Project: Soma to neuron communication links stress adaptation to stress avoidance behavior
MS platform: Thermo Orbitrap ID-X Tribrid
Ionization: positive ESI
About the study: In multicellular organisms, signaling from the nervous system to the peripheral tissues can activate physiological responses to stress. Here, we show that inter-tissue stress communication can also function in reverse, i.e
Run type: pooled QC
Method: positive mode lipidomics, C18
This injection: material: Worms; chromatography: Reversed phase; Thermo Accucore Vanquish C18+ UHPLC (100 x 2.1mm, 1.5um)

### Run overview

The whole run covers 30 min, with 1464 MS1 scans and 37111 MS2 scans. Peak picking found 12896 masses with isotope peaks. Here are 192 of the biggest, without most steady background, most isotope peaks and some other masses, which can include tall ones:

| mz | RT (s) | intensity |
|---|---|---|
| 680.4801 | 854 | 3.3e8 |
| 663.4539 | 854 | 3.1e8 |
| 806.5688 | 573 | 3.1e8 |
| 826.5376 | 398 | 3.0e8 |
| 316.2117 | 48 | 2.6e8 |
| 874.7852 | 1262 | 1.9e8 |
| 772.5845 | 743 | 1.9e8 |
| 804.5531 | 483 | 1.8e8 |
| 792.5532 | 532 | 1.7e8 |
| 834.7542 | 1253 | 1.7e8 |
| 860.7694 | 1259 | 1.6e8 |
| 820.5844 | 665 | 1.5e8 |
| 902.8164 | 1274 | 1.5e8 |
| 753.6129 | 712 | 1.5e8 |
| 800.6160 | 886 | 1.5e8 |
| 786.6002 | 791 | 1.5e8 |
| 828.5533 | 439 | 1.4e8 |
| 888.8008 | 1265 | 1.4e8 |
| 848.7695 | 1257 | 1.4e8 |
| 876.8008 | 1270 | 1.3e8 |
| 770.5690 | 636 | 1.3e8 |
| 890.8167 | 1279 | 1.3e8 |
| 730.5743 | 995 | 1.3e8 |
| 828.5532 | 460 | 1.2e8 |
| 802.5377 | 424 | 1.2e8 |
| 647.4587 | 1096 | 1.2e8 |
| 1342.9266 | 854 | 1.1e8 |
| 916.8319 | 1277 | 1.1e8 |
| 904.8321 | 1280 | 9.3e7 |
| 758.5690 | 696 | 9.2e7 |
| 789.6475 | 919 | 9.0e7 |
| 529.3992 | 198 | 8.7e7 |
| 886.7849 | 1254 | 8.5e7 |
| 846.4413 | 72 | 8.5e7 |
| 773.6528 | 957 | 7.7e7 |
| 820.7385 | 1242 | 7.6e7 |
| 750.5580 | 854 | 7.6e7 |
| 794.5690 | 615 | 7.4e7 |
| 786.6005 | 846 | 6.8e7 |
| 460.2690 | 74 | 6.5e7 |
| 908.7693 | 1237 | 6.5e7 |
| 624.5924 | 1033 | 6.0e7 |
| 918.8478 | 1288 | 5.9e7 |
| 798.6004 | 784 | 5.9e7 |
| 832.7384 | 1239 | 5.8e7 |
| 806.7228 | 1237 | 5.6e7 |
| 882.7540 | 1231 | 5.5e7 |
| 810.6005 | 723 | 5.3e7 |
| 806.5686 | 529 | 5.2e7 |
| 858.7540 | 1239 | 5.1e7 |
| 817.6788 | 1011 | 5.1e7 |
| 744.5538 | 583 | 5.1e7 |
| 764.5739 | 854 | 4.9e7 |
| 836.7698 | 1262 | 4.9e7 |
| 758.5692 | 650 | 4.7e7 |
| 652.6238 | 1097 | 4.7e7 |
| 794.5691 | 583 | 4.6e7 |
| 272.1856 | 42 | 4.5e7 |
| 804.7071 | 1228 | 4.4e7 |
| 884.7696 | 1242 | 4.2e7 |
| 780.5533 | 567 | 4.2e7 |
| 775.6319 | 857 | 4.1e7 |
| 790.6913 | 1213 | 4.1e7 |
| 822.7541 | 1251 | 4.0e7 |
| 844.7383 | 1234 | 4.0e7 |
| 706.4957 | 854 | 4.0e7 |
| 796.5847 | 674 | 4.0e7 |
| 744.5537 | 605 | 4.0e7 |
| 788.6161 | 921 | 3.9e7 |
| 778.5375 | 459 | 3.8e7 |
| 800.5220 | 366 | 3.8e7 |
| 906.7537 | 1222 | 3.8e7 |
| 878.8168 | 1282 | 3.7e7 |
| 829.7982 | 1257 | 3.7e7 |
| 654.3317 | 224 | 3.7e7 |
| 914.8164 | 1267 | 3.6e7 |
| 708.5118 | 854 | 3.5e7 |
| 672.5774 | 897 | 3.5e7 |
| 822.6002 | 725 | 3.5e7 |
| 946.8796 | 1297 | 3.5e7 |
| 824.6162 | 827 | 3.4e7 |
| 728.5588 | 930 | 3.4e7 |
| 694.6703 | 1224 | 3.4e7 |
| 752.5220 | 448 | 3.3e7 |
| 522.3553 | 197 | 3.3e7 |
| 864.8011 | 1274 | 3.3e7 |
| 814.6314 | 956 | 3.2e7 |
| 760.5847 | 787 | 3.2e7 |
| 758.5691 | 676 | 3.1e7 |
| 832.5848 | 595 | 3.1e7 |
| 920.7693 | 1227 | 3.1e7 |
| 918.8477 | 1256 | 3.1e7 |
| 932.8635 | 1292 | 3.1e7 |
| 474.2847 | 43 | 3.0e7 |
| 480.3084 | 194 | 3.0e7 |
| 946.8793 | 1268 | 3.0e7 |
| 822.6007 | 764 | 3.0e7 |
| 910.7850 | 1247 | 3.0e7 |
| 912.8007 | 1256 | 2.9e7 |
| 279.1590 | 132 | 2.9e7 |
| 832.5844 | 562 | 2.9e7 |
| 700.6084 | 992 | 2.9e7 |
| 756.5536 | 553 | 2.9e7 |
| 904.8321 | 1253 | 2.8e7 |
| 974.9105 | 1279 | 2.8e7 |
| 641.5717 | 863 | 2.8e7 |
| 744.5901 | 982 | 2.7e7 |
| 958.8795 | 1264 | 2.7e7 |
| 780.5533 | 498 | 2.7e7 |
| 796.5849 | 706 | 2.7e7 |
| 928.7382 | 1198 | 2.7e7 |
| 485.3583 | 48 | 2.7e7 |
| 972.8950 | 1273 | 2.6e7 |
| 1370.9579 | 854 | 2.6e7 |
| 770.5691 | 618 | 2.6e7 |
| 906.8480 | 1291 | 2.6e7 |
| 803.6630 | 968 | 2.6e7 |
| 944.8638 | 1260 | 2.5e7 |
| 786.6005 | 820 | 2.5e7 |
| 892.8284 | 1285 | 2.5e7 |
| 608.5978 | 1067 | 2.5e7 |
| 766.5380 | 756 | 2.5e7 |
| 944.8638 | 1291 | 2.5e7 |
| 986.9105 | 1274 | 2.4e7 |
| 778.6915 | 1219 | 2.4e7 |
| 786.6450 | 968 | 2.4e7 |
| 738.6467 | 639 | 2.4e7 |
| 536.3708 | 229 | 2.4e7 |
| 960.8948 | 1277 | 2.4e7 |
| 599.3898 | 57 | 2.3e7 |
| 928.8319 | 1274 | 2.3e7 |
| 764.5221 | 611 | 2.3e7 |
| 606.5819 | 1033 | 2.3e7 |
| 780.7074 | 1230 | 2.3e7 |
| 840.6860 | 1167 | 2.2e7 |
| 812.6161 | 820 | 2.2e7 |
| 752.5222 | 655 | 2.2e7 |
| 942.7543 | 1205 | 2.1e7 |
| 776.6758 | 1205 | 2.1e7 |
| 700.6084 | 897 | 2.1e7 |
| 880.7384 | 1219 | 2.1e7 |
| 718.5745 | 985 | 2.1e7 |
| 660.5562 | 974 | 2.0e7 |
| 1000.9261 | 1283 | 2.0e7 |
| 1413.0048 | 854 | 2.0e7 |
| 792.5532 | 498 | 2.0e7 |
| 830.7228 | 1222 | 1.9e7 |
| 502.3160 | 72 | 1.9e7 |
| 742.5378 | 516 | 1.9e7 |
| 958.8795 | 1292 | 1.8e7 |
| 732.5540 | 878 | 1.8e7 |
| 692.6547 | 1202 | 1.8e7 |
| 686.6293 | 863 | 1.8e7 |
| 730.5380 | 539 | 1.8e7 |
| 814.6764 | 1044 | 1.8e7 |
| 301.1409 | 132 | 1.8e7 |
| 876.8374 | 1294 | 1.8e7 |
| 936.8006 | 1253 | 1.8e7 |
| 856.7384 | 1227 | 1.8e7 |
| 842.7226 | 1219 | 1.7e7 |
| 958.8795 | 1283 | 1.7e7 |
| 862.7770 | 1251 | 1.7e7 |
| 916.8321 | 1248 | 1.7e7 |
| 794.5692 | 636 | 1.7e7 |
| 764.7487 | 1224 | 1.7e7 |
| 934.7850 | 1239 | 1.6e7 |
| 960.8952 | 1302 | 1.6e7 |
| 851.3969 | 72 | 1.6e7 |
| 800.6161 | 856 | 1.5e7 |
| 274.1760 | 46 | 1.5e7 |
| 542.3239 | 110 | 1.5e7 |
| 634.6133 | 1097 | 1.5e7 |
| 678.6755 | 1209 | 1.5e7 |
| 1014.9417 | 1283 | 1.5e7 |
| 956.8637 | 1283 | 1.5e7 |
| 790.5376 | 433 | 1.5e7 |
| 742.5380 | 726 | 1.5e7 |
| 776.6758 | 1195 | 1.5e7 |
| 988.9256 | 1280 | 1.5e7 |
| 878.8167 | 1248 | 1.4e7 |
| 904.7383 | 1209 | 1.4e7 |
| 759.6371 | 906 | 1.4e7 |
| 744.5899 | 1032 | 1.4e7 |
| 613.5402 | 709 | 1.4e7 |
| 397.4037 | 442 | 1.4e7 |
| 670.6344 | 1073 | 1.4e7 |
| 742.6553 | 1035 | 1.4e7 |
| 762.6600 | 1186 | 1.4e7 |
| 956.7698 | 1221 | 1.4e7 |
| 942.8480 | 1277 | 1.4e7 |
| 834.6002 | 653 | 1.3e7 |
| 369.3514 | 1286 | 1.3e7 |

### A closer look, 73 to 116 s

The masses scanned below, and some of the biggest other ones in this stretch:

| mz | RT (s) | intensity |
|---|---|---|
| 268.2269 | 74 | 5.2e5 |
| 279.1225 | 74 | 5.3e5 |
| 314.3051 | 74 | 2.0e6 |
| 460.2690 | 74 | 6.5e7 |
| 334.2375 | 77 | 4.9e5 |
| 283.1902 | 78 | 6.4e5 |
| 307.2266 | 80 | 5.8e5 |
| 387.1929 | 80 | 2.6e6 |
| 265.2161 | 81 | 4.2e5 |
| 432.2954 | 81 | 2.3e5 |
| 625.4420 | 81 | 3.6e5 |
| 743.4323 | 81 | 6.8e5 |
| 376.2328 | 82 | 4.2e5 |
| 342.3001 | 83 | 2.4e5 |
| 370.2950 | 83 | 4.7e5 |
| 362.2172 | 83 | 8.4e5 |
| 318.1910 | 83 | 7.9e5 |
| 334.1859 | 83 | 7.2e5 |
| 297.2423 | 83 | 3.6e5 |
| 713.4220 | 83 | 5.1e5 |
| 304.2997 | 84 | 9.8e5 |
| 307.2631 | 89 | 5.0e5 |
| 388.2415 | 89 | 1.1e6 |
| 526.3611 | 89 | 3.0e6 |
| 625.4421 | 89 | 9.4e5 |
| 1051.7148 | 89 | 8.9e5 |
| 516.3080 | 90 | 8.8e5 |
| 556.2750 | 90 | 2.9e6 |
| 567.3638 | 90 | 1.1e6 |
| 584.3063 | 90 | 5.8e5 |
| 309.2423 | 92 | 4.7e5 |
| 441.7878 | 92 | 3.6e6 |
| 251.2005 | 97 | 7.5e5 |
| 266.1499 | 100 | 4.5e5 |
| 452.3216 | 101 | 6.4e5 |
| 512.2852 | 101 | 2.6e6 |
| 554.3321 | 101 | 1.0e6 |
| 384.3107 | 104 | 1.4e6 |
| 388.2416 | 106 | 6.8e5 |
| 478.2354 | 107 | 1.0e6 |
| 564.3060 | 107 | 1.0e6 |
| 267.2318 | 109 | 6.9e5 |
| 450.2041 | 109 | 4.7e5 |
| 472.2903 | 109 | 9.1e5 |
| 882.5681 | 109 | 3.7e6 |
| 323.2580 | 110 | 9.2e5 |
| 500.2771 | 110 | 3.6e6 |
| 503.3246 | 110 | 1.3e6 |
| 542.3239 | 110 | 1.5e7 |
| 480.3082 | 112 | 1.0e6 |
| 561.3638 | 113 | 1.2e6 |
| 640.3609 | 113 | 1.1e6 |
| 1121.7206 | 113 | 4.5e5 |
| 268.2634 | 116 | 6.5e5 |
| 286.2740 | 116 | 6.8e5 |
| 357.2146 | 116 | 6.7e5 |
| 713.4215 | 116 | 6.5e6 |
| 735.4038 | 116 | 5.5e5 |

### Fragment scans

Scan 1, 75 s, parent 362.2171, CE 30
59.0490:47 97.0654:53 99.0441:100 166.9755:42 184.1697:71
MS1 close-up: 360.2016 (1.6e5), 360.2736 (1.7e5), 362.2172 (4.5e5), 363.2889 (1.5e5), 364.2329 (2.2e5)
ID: Tentative composition C17H32NO7+.
Peaks:
- 59.0490 C3H7O+
- 97.0654 C6H9O+
- 99.0441 C5H7O2+
- 184.1697 C11H22NO+ loss of C6H10O6

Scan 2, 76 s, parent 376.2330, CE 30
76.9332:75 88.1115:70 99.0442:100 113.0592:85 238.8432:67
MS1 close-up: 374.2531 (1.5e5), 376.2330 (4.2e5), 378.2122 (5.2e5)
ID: Tentative composition C18H34NO7+.
Peaks:
- 88.1115 C5H14N+
- 99.0442 C5H7O2+
- 113.0592 C6H9O2+

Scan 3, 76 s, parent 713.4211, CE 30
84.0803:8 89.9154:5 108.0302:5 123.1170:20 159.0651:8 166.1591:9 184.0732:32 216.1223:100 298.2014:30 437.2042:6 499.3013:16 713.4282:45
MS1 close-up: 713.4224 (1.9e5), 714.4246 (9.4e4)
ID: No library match. Formula candidates: C36H61N2O12+ 0.14. Fragments with one fitting formula: 166.1591 C11H20N+, 159.0651 C7H11O4+, 123.1170 C9H15+, 84.0803 C5H10N+.

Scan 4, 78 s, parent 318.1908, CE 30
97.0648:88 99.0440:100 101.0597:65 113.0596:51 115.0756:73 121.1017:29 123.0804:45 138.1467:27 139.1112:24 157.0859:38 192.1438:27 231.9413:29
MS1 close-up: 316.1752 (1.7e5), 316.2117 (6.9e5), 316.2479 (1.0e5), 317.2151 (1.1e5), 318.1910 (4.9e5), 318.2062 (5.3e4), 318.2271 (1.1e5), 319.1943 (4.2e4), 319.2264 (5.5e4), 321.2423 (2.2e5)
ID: Tentative composition C15H28NO6+.
Peaks:
- 97.0648 C6H9O+
- 99.0440 C5H7O2+
- 101.0597 C5H9O2+
- 113.0596 C6H9O2+
- 115.0756 C6H11O2+
- 121.1017 C9H13+ loss of C6H15NO6
- 123.0804 C8H11O+ loss of C7H17NO5
- 139.1112 C9H15O+ loss of C6H13NO5
- 157.0859 C8H13O3+ loss of C7H15NO3

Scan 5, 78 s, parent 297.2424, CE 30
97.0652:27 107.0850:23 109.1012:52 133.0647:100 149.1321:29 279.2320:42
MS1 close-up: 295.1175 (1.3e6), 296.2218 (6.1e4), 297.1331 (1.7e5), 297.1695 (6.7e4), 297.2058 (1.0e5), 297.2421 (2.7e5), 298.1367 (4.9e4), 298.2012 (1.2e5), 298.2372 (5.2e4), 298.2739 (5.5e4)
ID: Tentatively the lipid FA 18:2;O (C18H32O3, [M+H]+). The spectrum may be mixed.
Peaks:
- 97.0652 C6H9O+
- 107.0850 C8H11+ loss of C10H22O3
- 109.1012 C8H13+ loss of C10H20O3
- 133.0647 C9H9O+
- 149.1321 C11H17+ loss of C7H16O3
- 279.2320 C18H31O2+ loss of H2O

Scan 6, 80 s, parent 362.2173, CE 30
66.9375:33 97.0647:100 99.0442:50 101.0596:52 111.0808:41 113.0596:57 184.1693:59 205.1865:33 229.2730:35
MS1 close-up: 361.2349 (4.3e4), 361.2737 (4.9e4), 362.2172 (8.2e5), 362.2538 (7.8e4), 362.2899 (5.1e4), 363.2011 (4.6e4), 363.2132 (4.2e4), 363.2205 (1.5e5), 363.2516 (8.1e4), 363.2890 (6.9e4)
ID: The ion is C17H32NO7+.
Peaks:
- 97.0647 C6H9O+
- 99.0442 C5H7O2+
- 101.0596 C5H9O2+
- 111.0808 C7H11O+
- 113.0596 C6H9O2+
- 184.1693 C11H22NO+ loss of C6H10O6

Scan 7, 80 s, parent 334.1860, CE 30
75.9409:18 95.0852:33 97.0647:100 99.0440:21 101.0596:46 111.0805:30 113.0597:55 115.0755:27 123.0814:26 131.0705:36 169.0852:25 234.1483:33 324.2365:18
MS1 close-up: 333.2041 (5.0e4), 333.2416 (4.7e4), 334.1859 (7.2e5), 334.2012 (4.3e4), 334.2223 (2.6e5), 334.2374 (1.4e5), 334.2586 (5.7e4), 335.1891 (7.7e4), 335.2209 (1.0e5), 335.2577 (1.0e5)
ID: The ion is C15H28NO7+.
Peaks:
- 95.0852 C7H11+
- 97.0647 C6H9O+
- 99.0440 C5H7O2+
- 101.0596 C5H9O2+
- 111.0805 C7H11O+
- 113.0597 C6H9O2+
- 115.0755 C6H11O2+
- 131.0705 C6H11O3+
- 169.0852 C9H13O3+ loss of C6H15NO4
- 234.1483 C14H20NO2+

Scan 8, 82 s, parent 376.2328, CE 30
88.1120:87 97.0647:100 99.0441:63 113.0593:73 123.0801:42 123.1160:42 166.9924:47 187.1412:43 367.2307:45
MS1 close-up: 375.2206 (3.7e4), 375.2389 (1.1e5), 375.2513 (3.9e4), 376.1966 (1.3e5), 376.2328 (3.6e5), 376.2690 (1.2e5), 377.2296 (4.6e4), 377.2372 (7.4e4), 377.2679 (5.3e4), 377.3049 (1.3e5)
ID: Tentative composition C18H34NO7+.
Peaks:
- 88.1120 C5H14N+
- 97.0647 C6H9O+
- 99.0441 C5H7O2+
- 113.0593 C6H9O2+
- 123.0801 C8H11O+
- 123.1160 C9H15+

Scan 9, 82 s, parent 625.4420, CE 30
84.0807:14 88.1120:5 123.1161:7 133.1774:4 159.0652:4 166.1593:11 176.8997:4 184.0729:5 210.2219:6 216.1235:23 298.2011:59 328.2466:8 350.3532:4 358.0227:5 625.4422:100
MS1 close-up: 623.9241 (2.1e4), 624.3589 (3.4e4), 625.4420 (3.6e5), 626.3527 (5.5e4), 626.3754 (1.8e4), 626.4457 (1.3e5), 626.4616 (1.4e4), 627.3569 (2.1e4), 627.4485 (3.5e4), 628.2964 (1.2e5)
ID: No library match. No formula scored well. Fragments with one fitting formula: 159.0652 C7H11O4+, 123.1161 C9H15+, 88.1120 C5H14N+, 84.0807 C5H10N+. Commonly read as 84.0807 (lysine or pipecolate immonium), though other structures fit.

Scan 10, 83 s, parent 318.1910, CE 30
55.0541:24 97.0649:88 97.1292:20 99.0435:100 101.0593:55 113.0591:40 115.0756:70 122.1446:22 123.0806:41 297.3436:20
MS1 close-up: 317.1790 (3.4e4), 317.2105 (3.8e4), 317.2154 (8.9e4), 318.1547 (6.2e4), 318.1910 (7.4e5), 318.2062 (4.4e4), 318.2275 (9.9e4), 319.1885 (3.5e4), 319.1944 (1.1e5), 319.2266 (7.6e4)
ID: Tentative composition C15H28NO6+.
Peaks:
- 55.0541 C4H7+
- 97.0649 C6H9O+
- 99.0435 C5H7O2+
- 101.0593 C5H9O2+
- 113.0591 C6H9O2+
- 115.0756 C6H11O2+
- 123.0806 C8H11O+ loss of C7H17NO5

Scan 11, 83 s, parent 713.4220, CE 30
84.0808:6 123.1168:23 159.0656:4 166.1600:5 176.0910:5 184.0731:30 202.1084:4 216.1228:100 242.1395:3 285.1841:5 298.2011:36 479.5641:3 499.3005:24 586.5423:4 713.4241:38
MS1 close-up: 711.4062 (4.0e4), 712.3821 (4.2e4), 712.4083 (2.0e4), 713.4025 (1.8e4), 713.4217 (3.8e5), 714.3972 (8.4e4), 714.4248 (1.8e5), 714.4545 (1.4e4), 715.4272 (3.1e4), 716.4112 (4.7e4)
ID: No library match. Formula candidates: C36H61N2O12+ 0.43. Fragments with one fitting formula: 123.1168 C9H15+, 84.0808 C5H10N+.

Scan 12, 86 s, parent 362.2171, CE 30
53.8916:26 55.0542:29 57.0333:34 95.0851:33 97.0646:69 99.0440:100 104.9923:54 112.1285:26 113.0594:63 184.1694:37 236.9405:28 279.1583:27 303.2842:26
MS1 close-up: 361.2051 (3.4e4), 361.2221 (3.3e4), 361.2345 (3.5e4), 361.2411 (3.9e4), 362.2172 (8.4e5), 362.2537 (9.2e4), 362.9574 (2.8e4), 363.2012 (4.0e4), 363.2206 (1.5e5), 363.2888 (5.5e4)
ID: The ion is C17H32NO7+. A better scan would help confirm this.
Peaks:
- 55.0542 C4H7+
- 57.0333 C3H5O+
- 95.0851 C7H11+
- 97.0646 C6H9O+
- 99.0440 C5H7O2+
- 113.0594 C6H9O2+
- 184.1694 C11H22NO+ loss of C6H10O6
- 279.1583 C16H23O4+

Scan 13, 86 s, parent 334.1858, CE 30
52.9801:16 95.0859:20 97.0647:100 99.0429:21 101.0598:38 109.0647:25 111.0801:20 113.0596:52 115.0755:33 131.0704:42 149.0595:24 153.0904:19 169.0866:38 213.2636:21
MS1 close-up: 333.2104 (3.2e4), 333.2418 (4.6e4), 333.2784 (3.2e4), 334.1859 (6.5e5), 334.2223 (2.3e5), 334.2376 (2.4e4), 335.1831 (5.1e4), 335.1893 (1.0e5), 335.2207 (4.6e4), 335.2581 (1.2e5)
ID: The ion is C15H28NO7+.
Peaks:
- 95.0859 C7H11+
- 97.0647 C6H9O+
- 99.0429 C5H7O2+
- 101.0598 C5H9O2+
- 109.0647 C7H9O+
- 111.0801 C7H11O+
- 113.0596 C6H9O2+
- 115.0755 C6H11O2+
- 131.0704 C6H11O3+
- 149.0595 C9H9O2+
- 153.0904 C9H13O2+ loss of C6H15NO5
- 169.0866 C9H13O3+ loss of C6H15NO4

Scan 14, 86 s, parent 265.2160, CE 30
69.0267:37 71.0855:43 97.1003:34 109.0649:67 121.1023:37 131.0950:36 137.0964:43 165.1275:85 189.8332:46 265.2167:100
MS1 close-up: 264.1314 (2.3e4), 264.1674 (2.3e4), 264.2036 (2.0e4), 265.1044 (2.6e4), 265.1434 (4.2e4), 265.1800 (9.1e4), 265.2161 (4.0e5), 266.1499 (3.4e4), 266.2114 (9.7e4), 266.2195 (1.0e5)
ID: Tentative composition C17H29O2+.
Structure candidates for C17H28O2 [M+H]+, most likely first:
- Scopranone B, CC=C(CC)C1=C(CC(CC)CC)C(=O)C(CC)O1 16%
- none of these 84%
Peaks:
- 71.0855 C5H11+ loss of C12H18O2
- 97.1003 C7H13+ loss of C10H16O2
- 109.0649 C7H9O+ loss of C10H20O
- 137.0964 C9H13O+ loss of C8H16O
- 165.1275 C11H17O+ loss of C6H12O
- 265.2167 C17H29O2+ (precursor)

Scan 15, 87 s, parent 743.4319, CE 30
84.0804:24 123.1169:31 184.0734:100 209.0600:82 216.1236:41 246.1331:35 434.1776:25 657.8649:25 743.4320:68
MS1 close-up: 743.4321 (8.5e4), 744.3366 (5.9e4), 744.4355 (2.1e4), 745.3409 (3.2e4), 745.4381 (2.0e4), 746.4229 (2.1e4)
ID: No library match. No formula scored well. Fragments with one fitting formula: 123.1169 C9H15+, 84.0804 C5H10N+. Commonly read as 84.0804 (lysine or pipecolate immonium), though other structures fit.

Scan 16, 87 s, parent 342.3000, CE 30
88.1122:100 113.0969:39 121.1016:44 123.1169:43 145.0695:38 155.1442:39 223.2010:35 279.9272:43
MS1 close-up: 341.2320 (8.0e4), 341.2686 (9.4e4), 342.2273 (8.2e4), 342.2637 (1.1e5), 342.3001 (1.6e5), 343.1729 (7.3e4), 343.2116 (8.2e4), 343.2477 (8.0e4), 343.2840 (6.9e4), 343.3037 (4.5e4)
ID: Tentative composition C20H40NO3+. The spectrum may be mixed.
Structure candidates for C20H36O3 [M+NH4]+, most likely first:
- CC1(C)CCCC2(C)C1CCC(C)(O)C2CCC(C)(O)C1CO1 8%
- CC(CCC1C(C)(O)CCC2C(C)(C)CCCC21C)CC(=O)O 4%
- none of these 88%
Peaks:
- 88.1122 C5H14N+
- 113.0969 C7H13O+
- 121.1016 C9H13+
- 123.1169 C9H15+

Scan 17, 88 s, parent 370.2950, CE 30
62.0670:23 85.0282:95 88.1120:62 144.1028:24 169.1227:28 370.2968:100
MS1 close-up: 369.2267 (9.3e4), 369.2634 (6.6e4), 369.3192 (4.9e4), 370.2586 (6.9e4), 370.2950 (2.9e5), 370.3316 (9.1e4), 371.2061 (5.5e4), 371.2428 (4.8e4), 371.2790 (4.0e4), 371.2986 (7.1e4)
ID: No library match. Formula candidates: C21H40NO4+ 0.54. Under C21H40NO4+: assigned ions: 169.1227 C10H17O2+, 88.1120 C5H14N+, 85.0282 C4H5O2+. The spectrum may be mixed.

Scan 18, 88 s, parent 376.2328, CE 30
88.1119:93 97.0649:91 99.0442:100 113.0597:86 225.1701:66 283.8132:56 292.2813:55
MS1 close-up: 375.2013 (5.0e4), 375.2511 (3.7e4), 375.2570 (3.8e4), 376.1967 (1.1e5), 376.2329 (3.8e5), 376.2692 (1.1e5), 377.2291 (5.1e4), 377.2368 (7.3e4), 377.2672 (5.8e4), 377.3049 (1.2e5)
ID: Tentative composition C18H34NO7+. A better scan would help confirm this.
Peaks:
- 88.1119 C5H14N+
- 97.0649 C6H9O+
- 99.0442 C5H7O2+
- 113.0597 C6H9O2+

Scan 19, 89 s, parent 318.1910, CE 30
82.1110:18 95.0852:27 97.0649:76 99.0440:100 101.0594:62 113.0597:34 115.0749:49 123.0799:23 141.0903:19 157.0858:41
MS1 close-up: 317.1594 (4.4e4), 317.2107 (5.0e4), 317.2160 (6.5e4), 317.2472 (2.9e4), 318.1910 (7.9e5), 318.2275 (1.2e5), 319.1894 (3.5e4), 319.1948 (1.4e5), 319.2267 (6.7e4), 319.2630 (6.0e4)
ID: Tentative composition C15H28NO6+.
Peaks:
- 95.0852 C7H11+
- 97.0649 C6H9O+
- 99.0440 C5H7O2+
- 101.0594 C5H9O2+
- 113.0597 C6H9O2+
- 115.0749 C6H11O2+
- 123.0799 C8H11O+ loss of C7H17NO5
- 141.0903 C8H13O2+ loss of C7H15NO4
- 157.0858 C8H13O3+ loss of C7H15NO3

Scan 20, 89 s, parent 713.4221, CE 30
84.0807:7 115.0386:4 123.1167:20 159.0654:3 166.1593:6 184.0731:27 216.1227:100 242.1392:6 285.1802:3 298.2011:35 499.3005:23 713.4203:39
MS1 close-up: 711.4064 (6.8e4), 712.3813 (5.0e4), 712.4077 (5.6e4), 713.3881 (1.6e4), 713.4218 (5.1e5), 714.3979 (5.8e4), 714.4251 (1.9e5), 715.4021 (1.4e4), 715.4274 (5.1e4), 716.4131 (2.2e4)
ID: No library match. Formula candidates: C36H61N2O12+ 0.43. Fragments with one fitting formula: 123.1167 C9H15+, 84.0807 C5H10N+.

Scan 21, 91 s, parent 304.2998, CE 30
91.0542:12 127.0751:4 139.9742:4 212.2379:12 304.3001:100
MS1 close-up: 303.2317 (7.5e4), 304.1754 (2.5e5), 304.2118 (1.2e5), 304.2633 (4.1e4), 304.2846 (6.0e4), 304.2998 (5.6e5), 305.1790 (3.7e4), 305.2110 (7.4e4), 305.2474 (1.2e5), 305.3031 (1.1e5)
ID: The ion is C21H38N+. Class: Benzene and substituted derivatives.
Peaks:
- 91.0542 C7H7+
- 212.2379 C14H30N+ loss of C7H8
- 304.3001 C21H38N+ (precursor)

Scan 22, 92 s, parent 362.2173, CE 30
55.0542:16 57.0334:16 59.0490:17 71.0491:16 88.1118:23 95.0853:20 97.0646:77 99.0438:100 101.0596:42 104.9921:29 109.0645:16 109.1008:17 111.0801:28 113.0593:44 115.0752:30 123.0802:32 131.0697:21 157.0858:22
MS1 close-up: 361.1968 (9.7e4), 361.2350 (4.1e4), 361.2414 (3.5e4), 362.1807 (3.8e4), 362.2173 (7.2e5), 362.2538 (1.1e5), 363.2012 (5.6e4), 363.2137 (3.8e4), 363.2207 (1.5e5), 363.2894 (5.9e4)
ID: The ion is C17H32NO7+.
Peaks:
- 55.0542 C4H7+
- 57.0334 C3H5O+
- 59.0490 C3H7O+
- 71.0491 C4H7O+
- 95.0853 C7H11+
- 97.0646 C6H9O+
- 99.0438 C5H7O2+
- 101.0596 C5H9O2+
- 109.0645 C7H9O+
- 109.1008 C8H13+
- 111.0801 C7H11O+
- 113.0593 C6H9O2+
- 115.0752 C6H11O2+
- 123.0802 C8H11O+
- 131.0697 C6H11O3+
- 157.0858 C8H13O3+

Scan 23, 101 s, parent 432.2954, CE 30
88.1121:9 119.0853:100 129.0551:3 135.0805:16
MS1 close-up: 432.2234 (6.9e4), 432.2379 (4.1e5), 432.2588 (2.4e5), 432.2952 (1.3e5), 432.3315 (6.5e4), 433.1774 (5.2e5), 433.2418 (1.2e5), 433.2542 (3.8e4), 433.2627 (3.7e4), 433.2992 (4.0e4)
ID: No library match. Formula candidates: C22H42NO7+ 0.92. Under C22H42NO7+: fragment formulas: 135.0805 C9H11O+, 119.0853 C9H11+, 88.1121 C5H14N+. The spectrum may be mixed.

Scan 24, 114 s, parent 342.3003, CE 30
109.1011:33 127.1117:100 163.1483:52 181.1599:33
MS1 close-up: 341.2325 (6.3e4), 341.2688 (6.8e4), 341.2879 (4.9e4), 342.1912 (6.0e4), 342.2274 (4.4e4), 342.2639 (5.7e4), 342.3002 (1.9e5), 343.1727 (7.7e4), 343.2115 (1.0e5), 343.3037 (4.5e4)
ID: The ion is C20H40NO3+.
Peaks:
- 109.1011 C8H13+
- 127.1117 C8H15O+
- 163.1483 C12H19+

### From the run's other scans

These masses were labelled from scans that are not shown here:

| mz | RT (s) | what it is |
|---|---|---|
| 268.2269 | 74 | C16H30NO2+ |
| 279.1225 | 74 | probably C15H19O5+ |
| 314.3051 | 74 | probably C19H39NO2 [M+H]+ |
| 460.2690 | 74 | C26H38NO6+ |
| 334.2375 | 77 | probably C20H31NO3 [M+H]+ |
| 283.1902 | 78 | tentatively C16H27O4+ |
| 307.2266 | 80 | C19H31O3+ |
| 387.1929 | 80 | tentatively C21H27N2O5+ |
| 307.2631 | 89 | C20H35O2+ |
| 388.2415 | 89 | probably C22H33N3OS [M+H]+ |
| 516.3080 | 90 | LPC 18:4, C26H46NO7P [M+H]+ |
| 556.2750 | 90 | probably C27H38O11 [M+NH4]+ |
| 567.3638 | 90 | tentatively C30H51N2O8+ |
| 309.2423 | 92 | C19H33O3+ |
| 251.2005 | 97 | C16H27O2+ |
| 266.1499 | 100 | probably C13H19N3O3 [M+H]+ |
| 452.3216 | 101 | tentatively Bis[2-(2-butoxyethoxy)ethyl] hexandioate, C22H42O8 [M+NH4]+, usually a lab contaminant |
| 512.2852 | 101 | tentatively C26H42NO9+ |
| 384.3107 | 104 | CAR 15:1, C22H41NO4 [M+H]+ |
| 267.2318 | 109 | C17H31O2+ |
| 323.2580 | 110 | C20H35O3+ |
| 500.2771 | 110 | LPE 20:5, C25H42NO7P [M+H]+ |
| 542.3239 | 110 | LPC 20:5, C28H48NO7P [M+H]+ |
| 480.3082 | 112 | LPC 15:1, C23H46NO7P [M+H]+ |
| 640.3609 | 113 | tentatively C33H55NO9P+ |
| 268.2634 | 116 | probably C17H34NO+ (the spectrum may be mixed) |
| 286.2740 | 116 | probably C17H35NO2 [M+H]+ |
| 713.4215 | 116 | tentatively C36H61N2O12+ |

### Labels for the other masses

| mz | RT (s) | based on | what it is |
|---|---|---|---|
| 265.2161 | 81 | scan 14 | tentatively C17H29O2+ |
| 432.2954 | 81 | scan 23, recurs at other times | unknown (perhaps background, or a peak's tail) |
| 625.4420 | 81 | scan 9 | unknown |
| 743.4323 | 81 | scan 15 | unknown |
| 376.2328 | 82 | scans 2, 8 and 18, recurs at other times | tentatively C18H34NO7+ (perhaps background, or a peak's tail) |
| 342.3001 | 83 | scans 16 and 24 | tentatively C20H40NO3+ (the spectrum may be mixed) |
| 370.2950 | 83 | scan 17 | unknown |
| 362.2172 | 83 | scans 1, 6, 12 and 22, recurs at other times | tentatively C17H32NO7+ (perhaps background, or a peak's tail) |
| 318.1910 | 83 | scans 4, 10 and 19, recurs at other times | tentatively C15H28NO6+ (perhaps background, or a peak's tail) |
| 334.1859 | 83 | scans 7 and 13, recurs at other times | C15H28NO7+ (perhaps background, or a peak's tail) |
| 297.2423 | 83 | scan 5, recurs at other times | tentatively FA 18:2;O, C18H32O3 [M+H]+ (the spectrum may be mixed) (perhaps background, or a peak's tail) |
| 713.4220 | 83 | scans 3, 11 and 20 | unknown |
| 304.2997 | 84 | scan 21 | C21H38N+ |
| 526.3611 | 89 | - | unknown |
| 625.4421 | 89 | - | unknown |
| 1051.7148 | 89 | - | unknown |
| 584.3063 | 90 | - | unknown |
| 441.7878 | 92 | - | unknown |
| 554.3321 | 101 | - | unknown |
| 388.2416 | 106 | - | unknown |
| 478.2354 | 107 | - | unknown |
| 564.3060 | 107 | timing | probably [M+Na]+ of the molecule that gives 542.3239 (LPC 20:5) |
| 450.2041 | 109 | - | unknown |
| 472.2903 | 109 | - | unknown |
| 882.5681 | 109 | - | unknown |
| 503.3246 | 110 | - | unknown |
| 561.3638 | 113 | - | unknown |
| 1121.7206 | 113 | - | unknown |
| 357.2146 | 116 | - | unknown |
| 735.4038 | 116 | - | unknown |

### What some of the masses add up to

- At 110 s, 2 masses probably come from one molecule, LPC 20:5 (C28H48NO7P): 542.3239 [M+H]+ and 564.3060 [M+Na]+.